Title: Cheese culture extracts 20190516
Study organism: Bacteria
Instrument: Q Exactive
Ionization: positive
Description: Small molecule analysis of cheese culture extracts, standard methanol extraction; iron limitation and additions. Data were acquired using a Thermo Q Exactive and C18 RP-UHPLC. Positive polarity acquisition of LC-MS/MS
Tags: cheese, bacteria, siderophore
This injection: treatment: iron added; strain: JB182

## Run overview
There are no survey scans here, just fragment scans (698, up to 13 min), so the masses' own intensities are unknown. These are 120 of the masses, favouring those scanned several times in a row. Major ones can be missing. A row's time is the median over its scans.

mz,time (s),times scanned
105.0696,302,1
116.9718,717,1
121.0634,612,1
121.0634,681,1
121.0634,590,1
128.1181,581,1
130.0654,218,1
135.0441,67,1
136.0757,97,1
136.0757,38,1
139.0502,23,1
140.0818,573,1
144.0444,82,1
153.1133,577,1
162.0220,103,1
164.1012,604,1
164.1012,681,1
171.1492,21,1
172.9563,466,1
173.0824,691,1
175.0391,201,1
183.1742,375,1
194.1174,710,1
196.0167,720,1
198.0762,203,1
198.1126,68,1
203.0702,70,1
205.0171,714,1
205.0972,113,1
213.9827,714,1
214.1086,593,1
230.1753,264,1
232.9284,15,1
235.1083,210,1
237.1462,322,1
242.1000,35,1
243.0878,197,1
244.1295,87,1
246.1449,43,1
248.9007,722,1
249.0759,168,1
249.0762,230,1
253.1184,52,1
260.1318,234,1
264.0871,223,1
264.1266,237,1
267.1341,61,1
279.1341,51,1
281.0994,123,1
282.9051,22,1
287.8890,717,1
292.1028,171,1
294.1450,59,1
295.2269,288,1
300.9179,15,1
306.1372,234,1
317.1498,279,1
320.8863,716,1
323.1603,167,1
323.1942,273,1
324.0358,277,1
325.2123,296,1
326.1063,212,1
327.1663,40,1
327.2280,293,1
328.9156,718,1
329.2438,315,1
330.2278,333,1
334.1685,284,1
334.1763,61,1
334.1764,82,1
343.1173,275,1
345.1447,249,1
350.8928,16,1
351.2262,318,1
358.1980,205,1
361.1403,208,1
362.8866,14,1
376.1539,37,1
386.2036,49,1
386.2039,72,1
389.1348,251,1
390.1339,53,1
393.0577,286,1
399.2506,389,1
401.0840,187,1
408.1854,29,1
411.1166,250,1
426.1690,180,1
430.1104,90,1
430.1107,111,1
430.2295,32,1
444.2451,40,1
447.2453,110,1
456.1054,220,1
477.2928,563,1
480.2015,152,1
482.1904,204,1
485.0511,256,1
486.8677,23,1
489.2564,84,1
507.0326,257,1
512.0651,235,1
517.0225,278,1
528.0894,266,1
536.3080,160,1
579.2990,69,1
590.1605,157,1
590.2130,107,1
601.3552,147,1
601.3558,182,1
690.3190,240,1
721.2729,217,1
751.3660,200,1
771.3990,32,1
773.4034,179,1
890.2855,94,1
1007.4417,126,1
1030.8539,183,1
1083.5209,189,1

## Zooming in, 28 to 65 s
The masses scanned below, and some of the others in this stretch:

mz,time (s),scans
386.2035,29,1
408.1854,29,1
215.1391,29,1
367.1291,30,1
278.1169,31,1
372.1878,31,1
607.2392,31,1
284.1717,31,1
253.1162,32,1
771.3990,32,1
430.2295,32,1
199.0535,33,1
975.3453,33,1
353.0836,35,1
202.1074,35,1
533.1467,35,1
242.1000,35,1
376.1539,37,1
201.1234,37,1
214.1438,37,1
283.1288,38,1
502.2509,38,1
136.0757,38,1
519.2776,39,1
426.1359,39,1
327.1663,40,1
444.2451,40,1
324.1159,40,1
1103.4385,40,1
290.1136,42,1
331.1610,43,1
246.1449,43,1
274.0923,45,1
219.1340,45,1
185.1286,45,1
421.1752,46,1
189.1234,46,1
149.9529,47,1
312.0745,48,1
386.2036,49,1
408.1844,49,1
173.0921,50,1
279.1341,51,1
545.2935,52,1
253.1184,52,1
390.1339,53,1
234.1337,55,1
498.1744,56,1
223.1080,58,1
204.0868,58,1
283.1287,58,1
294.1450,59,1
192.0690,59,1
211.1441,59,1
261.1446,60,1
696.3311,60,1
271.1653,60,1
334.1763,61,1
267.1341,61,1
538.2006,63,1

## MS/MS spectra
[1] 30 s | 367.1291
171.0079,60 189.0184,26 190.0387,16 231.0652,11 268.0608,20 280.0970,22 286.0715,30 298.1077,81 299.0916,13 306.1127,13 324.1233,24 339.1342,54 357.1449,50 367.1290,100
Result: Ion formula probably C20H19N2O5+.
Peak assignments:
231.0652 C13H11O4+
268.0608 C15H10NO4+ (loss of C5H9NO)
280.0970 C17H14NO3+ (loss of C3H5NO2)
286.0715 C15H12NO5+ (loss of C5H7N)
298.1077 C17H16NO4+ (loss of C3H3NO)
299.0916 C17H15O5+ (loss of C3H4N2)
306.1127 C19H16NO3+ (loss of CH3NO2)
324.1233 C19H18NO4+ (loss of HNCO)
339.1342 C19H19N2O4+ (loss of CO)
367.1290 C20H19N2O5+ (precursor)

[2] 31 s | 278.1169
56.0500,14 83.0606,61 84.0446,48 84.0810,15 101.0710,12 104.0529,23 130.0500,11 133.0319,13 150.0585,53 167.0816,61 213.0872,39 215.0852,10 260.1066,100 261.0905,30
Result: Likely formula C10H19N3O4S ([M+H]+, ion C10H20N3O4S+). Class: Carboxylic acids and derivatives.
Peak assignments:
56.0500 C3H6N+
83.0606 C4H7N2+
84.0446 C4H6NO+
84.0810 C5H10N+
101.0710 C4H9N2O+
104.0529 C4H10NS+
130.0500 C5H8NO3+
133.0319 C5H9O2S+
150.0585 C5H12NO2S+
167.0816 C8H11N2O2+
213.0872 C9H13N2O4+
215.0852 C9H15N2O2S+ (loss of CH5NO2)
260.1066 C10H18N3O3S+ (loss of H2O)
261.0905 C10H17N2O4S+ (loss of NH3)
Ranked candidates for C10H19N3O4S [M+H]+:
Gln-Met, CSCCC(NC(=O)C(N)CCC(N)=O)C(=O)O, p=0.45
other, p=0.55

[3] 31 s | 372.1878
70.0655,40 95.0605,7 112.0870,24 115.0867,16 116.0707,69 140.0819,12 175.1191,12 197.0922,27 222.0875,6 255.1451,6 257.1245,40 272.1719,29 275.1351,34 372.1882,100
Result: Likely formula C15H25N5O6 ([M+H]+, ion C15H26N5O6+). Class: Carboxylic acids and derivatives.
Peak assignments:
70.0655 C4H8N+
95.0605 C5H7N2+
112.0870 C5H10N3+
115.0867 C5H11N2O+
116.0707 C5H10NO2+
140.0819 C6H10N3O+
175.1191 C6H15N4O2+
197.0922 C9H13N2O3+
222.0875 C10H12N3O3+
255.1451 C11H19N4O3+
257.1245 C10H17N4O4+
272.1719 C11H22N5O3+
275.1351 C10H19N4O5+ (loss of C5H7NO)
372.1882 C15H26N5O6+ (precursor)

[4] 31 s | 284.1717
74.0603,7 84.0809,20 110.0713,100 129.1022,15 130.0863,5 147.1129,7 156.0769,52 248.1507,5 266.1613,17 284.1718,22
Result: Tentatively Histidinyl-Lysine, NCCCCC(NC(=O)C(N)Cc1c[nH]cn1)C(=O)O or a related isomer (C12H21N5O3, [M+H]+).
Peak assignments:
74.0603 C3H8NO+
84.0809 C5H10N+
110.0713 C5H8N3+
129.1022 C6H13N2O+
130.0863 C6H12NO2+
147.1129 C6H15N2O2+
156.0769 C6H10N3O2+
248.1507 C12H18N5O+ (loss of 2 H2O)
266.1613 C12H20N5O2+ (loss of H2O)
284.1718 C12H22N5O3+ (precursor)

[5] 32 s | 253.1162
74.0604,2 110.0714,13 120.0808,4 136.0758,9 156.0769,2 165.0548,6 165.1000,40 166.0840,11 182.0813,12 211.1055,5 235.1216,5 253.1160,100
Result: [M+Na]+ of C10H18N2O4; best candidate, uncertain: N,N'-Diacetyl-lysine, CC(=O)NCCCCC(NC(C)=O)C(=O)O.
Peak assignments:
74.0604 C3H8NO+
120.0808 C8H10N+
136.0758 C8H10NO+
165.0548 C9H9O3+
165.1000 C7H14N2NaO+ (loss of C3H4O3)
166.0840 C7H13NNaO2+ (loss of C3H5NO2)
182.0813 C9H12NO3+
211.1055 C8H16N2NaO3+ (loss of C2H2O)
253.1160 C10H18N2NaO4+ (precursor)
Ranked candidates for C10H18N2O4 [M+Na]+:
N,N'-Diacetyl-lysine, CC(=O)NCCCCC(NC(C)=O)C(=O)O, p=0.51
other, p=0.49

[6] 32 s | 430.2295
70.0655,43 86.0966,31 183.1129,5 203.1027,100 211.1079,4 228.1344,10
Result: Likely formula C18H31N5O7 ([M+H]+, ion C18H32N5O7+).
Peak assignments:
70.0655 C4H8N+
86.0966 C5H12N+
183.1129 C9H15N2O2+
203.1027 C8H15N2O4+
211.1079 C10H15N2O3+
228.1344 C10H18N3O3+
Ranked candidates for C18H31N5O7 [M+H]+:
CCC(C)C(N)C(=O)NC(CC(N)=O)C(=O)N1CCCC1C(=O)NC(CO)C(=O)O (in silico), p=0.14
other, p=0.86

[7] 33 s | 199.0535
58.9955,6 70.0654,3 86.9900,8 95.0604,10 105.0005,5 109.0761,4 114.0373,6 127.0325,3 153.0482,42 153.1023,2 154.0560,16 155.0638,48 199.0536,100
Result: The ion is C8H11N2O2S+.
Peak assignments:
58.9955 C2H3S+
70.0654 C4H8N+
86.9900 C3H3OS+
95.0604 C5H7N2+
105.0005 C3H5O2S+ (loss of C5H6N2)
109.0761 C6H9N2+ (loss of C2H2O2S)
114.0373 C5H8NS+ (loss of C3H3NO2)
127.0325 C5H7N2S+ (loss of C3H4O2)
153.0482 C7H9N2S+ (loss of CH2O2)
154.0560 C7H10N2S+•
155.0638 C7H11N2S+ (loss of CO2)
199.0536 C8H11N2O2S+ (precursor)
Ranked candidates for C8H10N2O2S [M+H]+:
O=C(O)C1CSC(C2=NCCC2)=N1 (in silico), p=0.11
other, p=0.89

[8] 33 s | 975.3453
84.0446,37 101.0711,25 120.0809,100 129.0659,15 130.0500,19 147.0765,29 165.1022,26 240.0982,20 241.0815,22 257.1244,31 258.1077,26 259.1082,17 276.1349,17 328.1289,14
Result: By mass alone: 165.1022 C9H13N2O+, 147.0765 C5H11N2O3+, 130.0500 C5H8NO3+, 129.0659 C5H9N2O2+, 120.0809 C8H10N+, 101.0711 C4H9N2O+, 84.0446 C4H6NO+. Often a marker: 120.0809 (phenylalanine immonium), 84.0446 (glutamate or glutamine fragment); isomers are possible. No formula scored well. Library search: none.

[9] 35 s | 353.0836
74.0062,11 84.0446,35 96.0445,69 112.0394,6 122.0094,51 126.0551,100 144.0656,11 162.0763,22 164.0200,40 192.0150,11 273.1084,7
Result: Ion formula probably C12H21N2O6S2+.
Peak assignments:
74.0062 C2H4NS+
84.0446 C4H6NO+
96.0445 C5H6NO+
112.0394 C5H6NO2+
126.0551 C6H8NO2+
144.0656 C6H10NO3+
162.0763 C6H12NO4+
192.0150 C6H10NO2S2+

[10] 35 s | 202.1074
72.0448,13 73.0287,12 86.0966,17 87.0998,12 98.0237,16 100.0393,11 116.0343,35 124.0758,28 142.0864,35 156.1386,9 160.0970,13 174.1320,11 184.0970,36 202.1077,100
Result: pantothenic acid, C9H17NO5, [M+H-H2O]+, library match (level 2). SMILES CC(C)(CO)C(O)C(O)=NCCC(=O)O.
Peak assignments:
72.0448 C3H6NO+
73.0287 C3H5O2+
86.0966 C5H12N+
98.0237 C4H4NO2+
100.0393 C4H6NO2+
116.0343 C4H6NO3+ (*C(O)=NCCC(=O)O)
124.0758 C7H10NO+ (loss of C2H6O3)
142.0864 C7H12NO2+ (loss of C2H4O2)
160.0970 C7H14NO3+ (loss of C2H2O)
184.0970 C9H14NO3+ (loss of H2O)
202.1077 C9H16NO4+ (precursor)

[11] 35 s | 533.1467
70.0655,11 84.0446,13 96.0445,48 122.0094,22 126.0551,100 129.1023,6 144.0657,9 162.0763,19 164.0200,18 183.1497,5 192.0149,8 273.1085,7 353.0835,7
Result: Likely formula C18H32N2O12S2 ([M+H]+, ion C18H33N2O12S2+). Class: Organooxygen compounds.
Peak assignments:
70.0655 C4H8N+
84.0446 C4H6NO+
96.0445 C5H6NO+
126.0551 C6H8NO2+
129.1023 C6H13N2O+
144.0657 C6H10NO3+
162.0763 C6H12NO4+
183.1497 C10H19N2O+
Ranked candidates for C18H32N2O12S2 [M+H]+:
CSSCC(NC(C)=O)C(=O)NC1C(OC2C(O)C(O)C(O)C(O)C2O)OC(CO)C(O)C1O (in silico), p=0.19
other, p=0.81

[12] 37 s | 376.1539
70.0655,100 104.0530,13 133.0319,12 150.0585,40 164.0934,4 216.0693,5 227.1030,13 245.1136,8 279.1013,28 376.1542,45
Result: Likely formula C15H25N3O6S ([M+H]+, ion C15H26N3O6S+).
Peak assignments:
70.0655 C4H8N+
104.0530 C4H10NS+
133.0319 C5H9O2S+
150.0585 C5H12NO2S+
216.0693 C9H14NO3S+
227.1030 C10H15N2O4+
245.1136 C10H17N2O5+
279.1013 C10H19N2O5S+ (loss of C5H7NO)
376.1542 C15H26N3O6S+ (precursor)
Ranked candidates for C15H25N3O6S [M+H]+:
CSCCC(NC(=O)CCC(NC(=O)C1CCCN1)C(=O)O)C(=O)O (in silico), p=0.21
other, p=0.79

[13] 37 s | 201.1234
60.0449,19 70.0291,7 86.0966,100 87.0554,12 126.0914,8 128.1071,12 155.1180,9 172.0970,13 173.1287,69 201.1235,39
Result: The ion is C9H17N2O3+. Class: Carboxylic acids and derivatives.
Peak assignments:
60.0449 C2H6NO+
70.0291 C3H4NO+
86.0966 C5H12N+
87.0554 C3H7N2O+
126.0914 C7H12NO+ (loss of C2H5NO2)
128.1071 C7H14NO+ (loss of C2H3NO2)
155.1180 C8H15N2O+ (loss of CH2O2)
172.0970 C8H14NO3+ (loss of CH3N)
173.1287 C8H17N2O2+ (loss of CO)
201.1235 C9H17N2O3+ (precursor)

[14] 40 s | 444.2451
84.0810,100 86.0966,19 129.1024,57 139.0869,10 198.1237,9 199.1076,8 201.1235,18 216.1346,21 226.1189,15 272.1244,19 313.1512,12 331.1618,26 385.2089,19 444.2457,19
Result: Likely formula C19H33N5O7 ([M+H]+, ion C19H34N5O7+).
Peak assignments:
84.0810 C5H10N+
86.0966 C5H12N+
129.1024 C6H13N2O+
139.0869 C7H11N2O+
198.1237 C9H16N3O2+
199.1076 C9H15N2O3+
201.1235 C9H17N2O3+
216.1346 C9H18N3O3+
226.1189 C10H16N3O3+
272.1244 C11H18N3O5+
313.1512 C13H21N4O5+
331.1618 C13H23N4O6+
385.2089 C17H29N4O6+ (loss of C2H5NO)
444.2457 C19H34N5O7+ (precursor)

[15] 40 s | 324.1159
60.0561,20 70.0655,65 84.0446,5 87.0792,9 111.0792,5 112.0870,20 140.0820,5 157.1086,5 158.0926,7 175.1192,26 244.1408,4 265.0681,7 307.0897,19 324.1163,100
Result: Mass differences fit NH3 to 307.0897. By mass alone: 158.0926 C6H12N3O2+, 140.0820 C6H10N3O+, 112.0870 C5H10N3+, 84.0446 C4H6NO+, 70.0655 C4H8N+. Often a marker: 70.0655 (proline immonium); isomers are possible. Ranked ion formulas (unconfirmed): C9H18N5O8+ 0.15. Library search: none.

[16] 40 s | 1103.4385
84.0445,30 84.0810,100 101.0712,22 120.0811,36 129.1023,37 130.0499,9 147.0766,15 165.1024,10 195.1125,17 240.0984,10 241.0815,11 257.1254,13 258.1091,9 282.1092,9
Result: By mass alone: 165.1024 C9H13N2O+, 147.0766 C5H11N2O3+, 130.0499 C5H8NO3+, 129.1023 C6H13N2O+, 120.0811 C8H10N+, 101.0712 C4H9N2O+, 84.0810 C5H10N+, 84.0445 C4H6NO+. Often a marker: 120.0811 (phenylalanine immonium), 84.0810 (lysine or pipecolate immonium), 84.0445 (glutamate or glutamine fragment); isomers are possible. No formula scored well. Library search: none.

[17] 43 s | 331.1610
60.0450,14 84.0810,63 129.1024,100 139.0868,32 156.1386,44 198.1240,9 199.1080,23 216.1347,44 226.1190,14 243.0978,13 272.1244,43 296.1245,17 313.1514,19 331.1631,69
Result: Likely formula C13H24N4O7 ([M+H-H2O]+, ion C13H23N4O6+).
Peak assignments:
60.0450 C2H6NO+
84.0810 C5H10N+
129.1024 C6H13N2O+
139.0868 C7H11N2O+
156.1386 C9H18NO+
198.1240 C9H16N3O2+
199.1080 C9H15N2O3+
216.1347 C9H18N3O3+
226.1190 C10H16N3O3+
243.0978 C10H15N2O5+ (loss of C3H8N2O)
272.1244 C11H18N3O5+ (loss of C2H5NO)
296.1245 C13H18N3O5+ (loss of H2O + NH3)
313.1514 C13H21N4O5+ (loss of H2O)
331.1631 C13H23N4O6+ (precursor)
Ranked candidates:
Asp-Lys-Ser, NCCCCC(NC(=O)C(N)CC(=O)O)C(=O)NC(CO)C(=O)O as [M+H-H2O]+, p=0.13
Ser-Lys-Asp, NCCCCC(NC(=O)C(N)CO)C(=O)NC(CC(=O)O)C(=O)O as [M+H-H2O]+, p=0.09
C=C(NC(=O)C(CCCCN)NC(=O)C(N)CC(=O)O)C(=O)O as [M+H]+ (in silico), p=0.08
other, p=0.70

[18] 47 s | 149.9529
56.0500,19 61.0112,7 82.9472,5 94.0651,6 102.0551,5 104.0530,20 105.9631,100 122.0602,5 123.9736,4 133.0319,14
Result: Mass differences fit CO2 to 105.9631. No formula scored well. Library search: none.

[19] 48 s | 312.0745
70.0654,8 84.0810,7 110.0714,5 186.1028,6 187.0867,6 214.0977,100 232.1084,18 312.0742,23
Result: Ion formula probably C12H15N3O5P+.
Peak assignments:
70.0654 C4H8N+
84.0810 C5H10N+
110.0714 C5H8N3+
186.1028 C11H12N3+
187.0867 C11H11N2O+
214.0977 C12H12N3O+ (loss of H3PO4)
232.1084 C12H14N3O2+ (loss of HPO3)
312.0742 C12H15N3O5P+ (precursor)

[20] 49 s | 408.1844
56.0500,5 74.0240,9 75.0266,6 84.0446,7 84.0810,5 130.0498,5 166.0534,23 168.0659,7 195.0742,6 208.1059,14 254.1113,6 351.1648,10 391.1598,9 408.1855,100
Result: Likely formula C16H27N5O6 ([M+Na]+, ion C16H27N5NaO6+). This ion alone may not settle the call.
Peak assignments:
56.0500 C3H6N+
74.0240 C2H4NO2+
84.0446 C4H6NO+
84.0810 C5H10N+
130.0498 C5H8NO3+
166.0534 C11H6N2+•
168.0659 C8H10NO3+
195.0742 C7H12N2NaO3+
208.1059 C8H15N3NaO2+
254.1113 C9H17N3NaO4+
351.1648 C14H24N4NaO5+ (loss of C2H3NO)
391.1598 C16H24N4NaO6+ (loss of NH3)
408.1855 C16H27N5NaO6+ (precursor)

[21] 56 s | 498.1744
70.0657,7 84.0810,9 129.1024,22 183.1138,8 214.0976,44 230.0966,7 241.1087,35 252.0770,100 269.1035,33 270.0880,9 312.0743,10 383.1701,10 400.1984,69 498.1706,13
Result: Mass differences fit H3PO4 to 400.1984. By mass alone: 129.1024 C6H13N2O+, 84.0810 C5H10N+, 70.0657 C4H8N+. No formula scored well. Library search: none.

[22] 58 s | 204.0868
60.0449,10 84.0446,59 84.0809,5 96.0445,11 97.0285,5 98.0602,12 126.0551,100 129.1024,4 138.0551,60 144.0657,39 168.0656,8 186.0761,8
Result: N-acetylglucosamine, C8H15NO6, [M+H-H2O]+, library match (level 2). SMILES CC(O)=NC1C(O)OC(CO)C(O)C1O Could also be N-Acetyl-D-Mannosamine (CC(=O)NC(C=O)C(O)C(O)C(O)CO).
Peak assignments:
60.0449 C2H6NO+
84.0446 C4H6NO+
84.0809 C5H10N+
96.0445 C5H6NO+
97.0285 C5H5O2+
98.0602 C5H8NO+
126.0551 C6H8NO2+ (loss of C2H6O3)
138.0551 C7H8NO2+
144.0657 C6H10NO3+ (loss of C2H4O2)
168.0656 C8H10NO3+ (loss of 2 H2O)
186.0761 C8H12NO4+ (loss of H2O)

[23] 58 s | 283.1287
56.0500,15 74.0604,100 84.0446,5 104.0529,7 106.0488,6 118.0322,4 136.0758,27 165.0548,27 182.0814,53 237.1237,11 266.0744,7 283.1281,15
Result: Likely Thr-Tyr, CC(O)C(N)C(=O)NC(Cc1ccc(O)cc1)C(=O)O or a close isomer (C13H18N2O5, [M+H]+).
Peak assignments:
56.0500 C3H6N+
74.0604 C3H8NO+
84.0446 C4H6NO+
136.0758 C8H10NO+
165.0548 C9H9O3+
182.0814 C9H12NO3+
237.1237 C12H17N2O3+ (loss of CH2O2)
283.1281 C13H19N2O5+ (precursor)

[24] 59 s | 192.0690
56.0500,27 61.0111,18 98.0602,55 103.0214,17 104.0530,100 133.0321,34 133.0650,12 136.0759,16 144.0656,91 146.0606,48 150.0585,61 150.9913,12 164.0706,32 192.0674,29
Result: Tentative: N-acetyl-dl-methionine (C7H13NO3S, [M+H]+), CSCCC(NC(C)=O)C(=O)O, or a close isomer. The spectrum does not separate it from CCCC(=O)NC(CS)C(=O)O.
Peak assignments:
56.0500 C3H6N+
61.0111 C2H5S+
98.0602 C5H8NO+ (loss of C2H6O2S)
104.0530 C4H10NS+ (loss of C3H4O3)
133.0321 C5H9O2S+ (loss of C2H5NO)
144.0656 C6H10NO3+ (loss of CH4S)
150.0585 C5H12NO2S+ (loss of C2H2O)
192.0674 C7H14NO3S+ (precursor)

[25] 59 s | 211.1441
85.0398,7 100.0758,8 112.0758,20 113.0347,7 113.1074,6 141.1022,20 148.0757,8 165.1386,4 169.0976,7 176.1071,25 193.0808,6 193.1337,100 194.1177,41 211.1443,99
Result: Likely formula C11H18N2O2 ([M+H]+, ion C11H19N2O2+).
Peak assignments:
85.0398 C3H5N2O+
100.0758 C5H10NO+
112.0758 C6H10NO+ (loss of C5H9NO)
113.0347 C4H5N2O2+ (loss of C7H14)
113.1074 C6H13N2+ (loss of C5H6O2)
141.1022 C7H13N2O+ (loss of C4H6O)
148.0757 C9H10NO+
165.1386 C10H17N2+ (loss of CH2O2)
169.0976 C8H13N2O2+ (loss of C3H6)
176.1071 C11H14NO+ (loss of H2O + NH3)
193.1337 C11H17N2O+ (loss of H2O)
194.1177 C11H16NO2+ (loss of NH3)
211.1443 C11H19N2O2+ (precursor)

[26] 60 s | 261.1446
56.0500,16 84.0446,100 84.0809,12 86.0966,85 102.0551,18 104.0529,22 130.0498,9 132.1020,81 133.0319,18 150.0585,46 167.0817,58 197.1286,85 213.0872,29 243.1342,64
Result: Tentatively gamma-Glutamylleucine, CC(C)CC(NC(=O)CCC(N)C(=O)O)C(=O)O or a related isomer (C11H20N2O5, [M+H]+).
Peak assignments:
56.0500 C3H6N+
84.0446 C4H6NO+
84.0809 C5H10N+
86.0966 C5H12N+
102.0551 C4H8NO2+
130.0498 C5H8NO3+
132.1020 C6H14NO2+
167.0817 C8H11N2O2+
197.1286 C10H17N2O2+ (loss of CH2O2 + H2O)
213.0872 C9H13N2O4+
243.1342 C11H19N2O4+ (loss of H2O)
Ranked candidates for C11H20N2O5 [M+H]+:
gamma-Glutamylleucine, CC(C)CC(NC(=O)CCC(N)C(=O)O)C(=O)O, p=0.36
gamma-Glu-Ile, CCC(C)C(NC(=O)CCC(N)C(=O)O)C(=O)O, p=0.11
2-[[(4S)-4-amino-4-carboxybutanoyl]amino]hexanoic acid, CCCCC(NC(=O)CCC(N)C(=O)O)C(=O)O, p=0.03
other, p=0.50

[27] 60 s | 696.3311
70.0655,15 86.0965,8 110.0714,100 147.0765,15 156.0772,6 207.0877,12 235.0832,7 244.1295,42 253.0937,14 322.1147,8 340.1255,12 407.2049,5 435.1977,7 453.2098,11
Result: Likely formula C29H45N9O11 ([M+H]+, ion C29H46N9O11+).
Peak assignments:
70.0655 C4H8N+
86.0965 C5H12N+
110.0714 C5H8N3+
147.0765 C5H11N2O3+
156.0772 C6H10N3O2+
207.0877 C9H11N4O2+
235.0832 C10H11N4O3+
244.1295 C10H18N3O4+
253.0937 C10H13N4O4+
322.1147 C13H16N5O5+
340.1255 C13H18N5O6+
407.2049 C18H27N6O5+
435.1977 C18H31N2O10+

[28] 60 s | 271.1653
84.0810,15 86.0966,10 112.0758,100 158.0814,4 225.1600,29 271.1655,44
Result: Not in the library, but it fragments like Pro-ile (CCC(C)C(NC(=O)C1CCCN1)C(=O)O) offset by +42.0106 = +C2H2O. Formula C13H22N2O4, [M+H]+. The link is tentative.
Peak assignments:
84.0810 C5H10N+
86.0966 C5H12N+
112.0758 C6H10NO+
158.0814 C7H12NO3+
225.1600 C12H21N2O2+ (loss of CH2O2)
271.1655 C13H23N2O4+ (precursor)

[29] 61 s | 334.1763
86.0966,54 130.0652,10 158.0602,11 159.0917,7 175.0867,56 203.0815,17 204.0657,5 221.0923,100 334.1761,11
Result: Likely formula C17H23N3O4 ([M+H]+, ion C17H24N3O4+).
Peak assignments:
86.0966 C5H12N+
130.0652 C9H8N+
158.0602 C10H8NO+
159.0917 C10H11N2+
175.0867 C10H11N2O+
203.0815 C11H11N2O2+
204.0657 C11H10NO3+
221.0923 C11H13N2O3+
334.1761 C17H24N3O4+ (precursor)
Ranked candidates for C17H23N3O4 [M+H]+:
CC(C)CC(N)C(=O)NC(CC1C(=O)Nc2ccccc21)C(=O)O (in silico), p=0.11
other, p=0.89

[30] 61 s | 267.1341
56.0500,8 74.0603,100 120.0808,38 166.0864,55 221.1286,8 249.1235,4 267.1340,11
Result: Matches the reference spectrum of H-Thr-Phe-OH. Formula C13H18N2O4, ion [M+H]+, structure CC(O)C(N)C(=O)NC(Cc1ccccc1)C(=O)O.
Peak assignments:
56.0500 C3H6N+
74.0603 C3H8NO+
120.0808 C8H10N+ phenylalanine immonium
166.0864 C9H12NO2+ (*NC(Cc1ccccc1)C(=O)O)
221.1286 C12H17N2O2+ (loss of CH2O2)
249.1235 C13H17N2O3+ (loss of H2O)
267.1340 C13H19N2O4+ (precursor)

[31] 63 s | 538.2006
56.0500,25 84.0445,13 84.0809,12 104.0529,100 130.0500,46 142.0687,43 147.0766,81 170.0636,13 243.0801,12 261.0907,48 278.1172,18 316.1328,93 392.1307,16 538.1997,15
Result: Ion formula probably C20H36N5O8S2+.
Peak assignments:
56.0500 C3H6N+
84.0445 C4H6NO+
84.0809 C5H10N+
104.0529 C4H10NS+
130.0500 C5H8NO3+
142.0687 C7H12NS+
147.0766 C5H11N2O3+
170.0636 C8H12NOS+
316.1328 C13H22N3O4S+
392.1307 C15H26N3O5S2+
538.1997 C20H36N5O8S2+ (precursor)

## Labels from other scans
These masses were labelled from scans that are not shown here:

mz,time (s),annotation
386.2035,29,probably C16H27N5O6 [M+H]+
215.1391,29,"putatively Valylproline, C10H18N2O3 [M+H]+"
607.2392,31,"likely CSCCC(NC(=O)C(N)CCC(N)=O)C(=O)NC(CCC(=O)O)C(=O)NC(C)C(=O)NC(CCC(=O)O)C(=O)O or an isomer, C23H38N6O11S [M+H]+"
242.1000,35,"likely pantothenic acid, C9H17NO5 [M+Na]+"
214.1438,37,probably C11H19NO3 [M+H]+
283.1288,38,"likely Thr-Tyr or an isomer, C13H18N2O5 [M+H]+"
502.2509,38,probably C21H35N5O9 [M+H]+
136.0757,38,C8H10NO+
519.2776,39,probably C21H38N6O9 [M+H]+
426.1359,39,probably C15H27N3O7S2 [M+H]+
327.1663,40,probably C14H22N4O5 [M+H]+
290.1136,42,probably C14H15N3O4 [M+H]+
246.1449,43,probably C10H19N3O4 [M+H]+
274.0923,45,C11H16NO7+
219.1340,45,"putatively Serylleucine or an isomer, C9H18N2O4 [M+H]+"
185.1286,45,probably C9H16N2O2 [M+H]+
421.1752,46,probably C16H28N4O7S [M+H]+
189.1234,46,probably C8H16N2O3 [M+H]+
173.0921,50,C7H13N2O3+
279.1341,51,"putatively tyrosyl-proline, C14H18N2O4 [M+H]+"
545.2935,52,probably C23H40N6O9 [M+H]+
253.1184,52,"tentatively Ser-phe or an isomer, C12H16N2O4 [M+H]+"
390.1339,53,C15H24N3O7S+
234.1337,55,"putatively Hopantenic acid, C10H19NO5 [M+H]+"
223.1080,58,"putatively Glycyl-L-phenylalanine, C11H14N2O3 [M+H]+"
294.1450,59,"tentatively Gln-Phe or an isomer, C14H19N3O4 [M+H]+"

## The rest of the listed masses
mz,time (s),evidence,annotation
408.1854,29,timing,probably [M+Na]+ of the molecule that gives 386.2035 (C16H27N5O6)
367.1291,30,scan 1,tentatively C20H19N2O5+
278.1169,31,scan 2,probably C10H19N3O4S [M+H]+
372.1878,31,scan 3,probably C15H25N5O6 [M+H]+
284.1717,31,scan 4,"tentatively Histidinyl-Lysine or an isomer, C12H21N5O3 [M+H]+"
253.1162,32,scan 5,"tentatively N,N'-Diacetyl-lysine, C10H18N2O4 [M+Na]+"
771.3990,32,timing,probably [2M+H]+ of the molecule that gives 386.2035 (C16H27N5O6)
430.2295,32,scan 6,probably C18H31N5O7 [M+H]+
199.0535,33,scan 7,C8H11N2O2S+
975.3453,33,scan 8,unlabelled
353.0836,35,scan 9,tentatively C12H21N2O6S2+
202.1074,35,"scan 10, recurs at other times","putatively pantothenic acid, C9H17NO5 [M+H-H2O]+ (perhaps background, or a peak's tail)"
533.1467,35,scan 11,probably C18H32N2O12S2 [M+H]+
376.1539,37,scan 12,probably C15H25N3O6S [M+H]+
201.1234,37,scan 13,C9H17N2O3+
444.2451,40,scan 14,probably C19H33N5O7 [M+H]+
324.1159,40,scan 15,unlabelled
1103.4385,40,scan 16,unlabelled
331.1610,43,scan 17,probably C13H24N4O7 [M+H-H2O]+
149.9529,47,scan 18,unlabelled
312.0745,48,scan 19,tentatively C12H15N3O5P+
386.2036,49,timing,probably [M+H]+ of the molecule that gives 408.1844 (C16H27N5O6)
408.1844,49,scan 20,probably C16H27N5O6 [M+Na]+
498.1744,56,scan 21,unlabelled
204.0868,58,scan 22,"putatively N-acetylglucosamine or an isomer, C8H15NO6 [M+H-H2O]+"
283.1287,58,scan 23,"likely Thr-Tyr or an isomer, C13H18N2O5 [M+H]+"
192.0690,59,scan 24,"tentatively N-acetyl-dl-methionine or an isomer, C7H13NO3S [M+H]+"
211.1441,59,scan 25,probably C11H18N2O2 [M+H]+
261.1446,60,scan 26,"tentatively gamma-Glutamylleucine or an isomer, C11H20N2O5 [M+H]+"
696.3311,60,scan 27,probably C29H45N9O11 [M+H]+
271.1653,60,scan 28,probably C13H22N2O4 [M+H]+
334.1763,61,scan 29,probably C17H23N3O4 [M+H]+
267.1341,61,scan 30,"putatively H-Thr-Phe-OH, C13H18N2O4 [M+H]+"
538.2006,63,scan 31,tentatively C20H36N5O8S2+

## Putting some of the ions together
- At 29 s, 3 masses probably come from one molecule, C16H27N5O6: 386.2035 [M+H]+, 408.1854 [M+Na]+ and 771.3990 [2M+H]+.
- At 49 s, 2 masses probably come from one molecule, C16H27N5O6: 408.1844 [M+Na]+ and 386.2036 [M+H]+.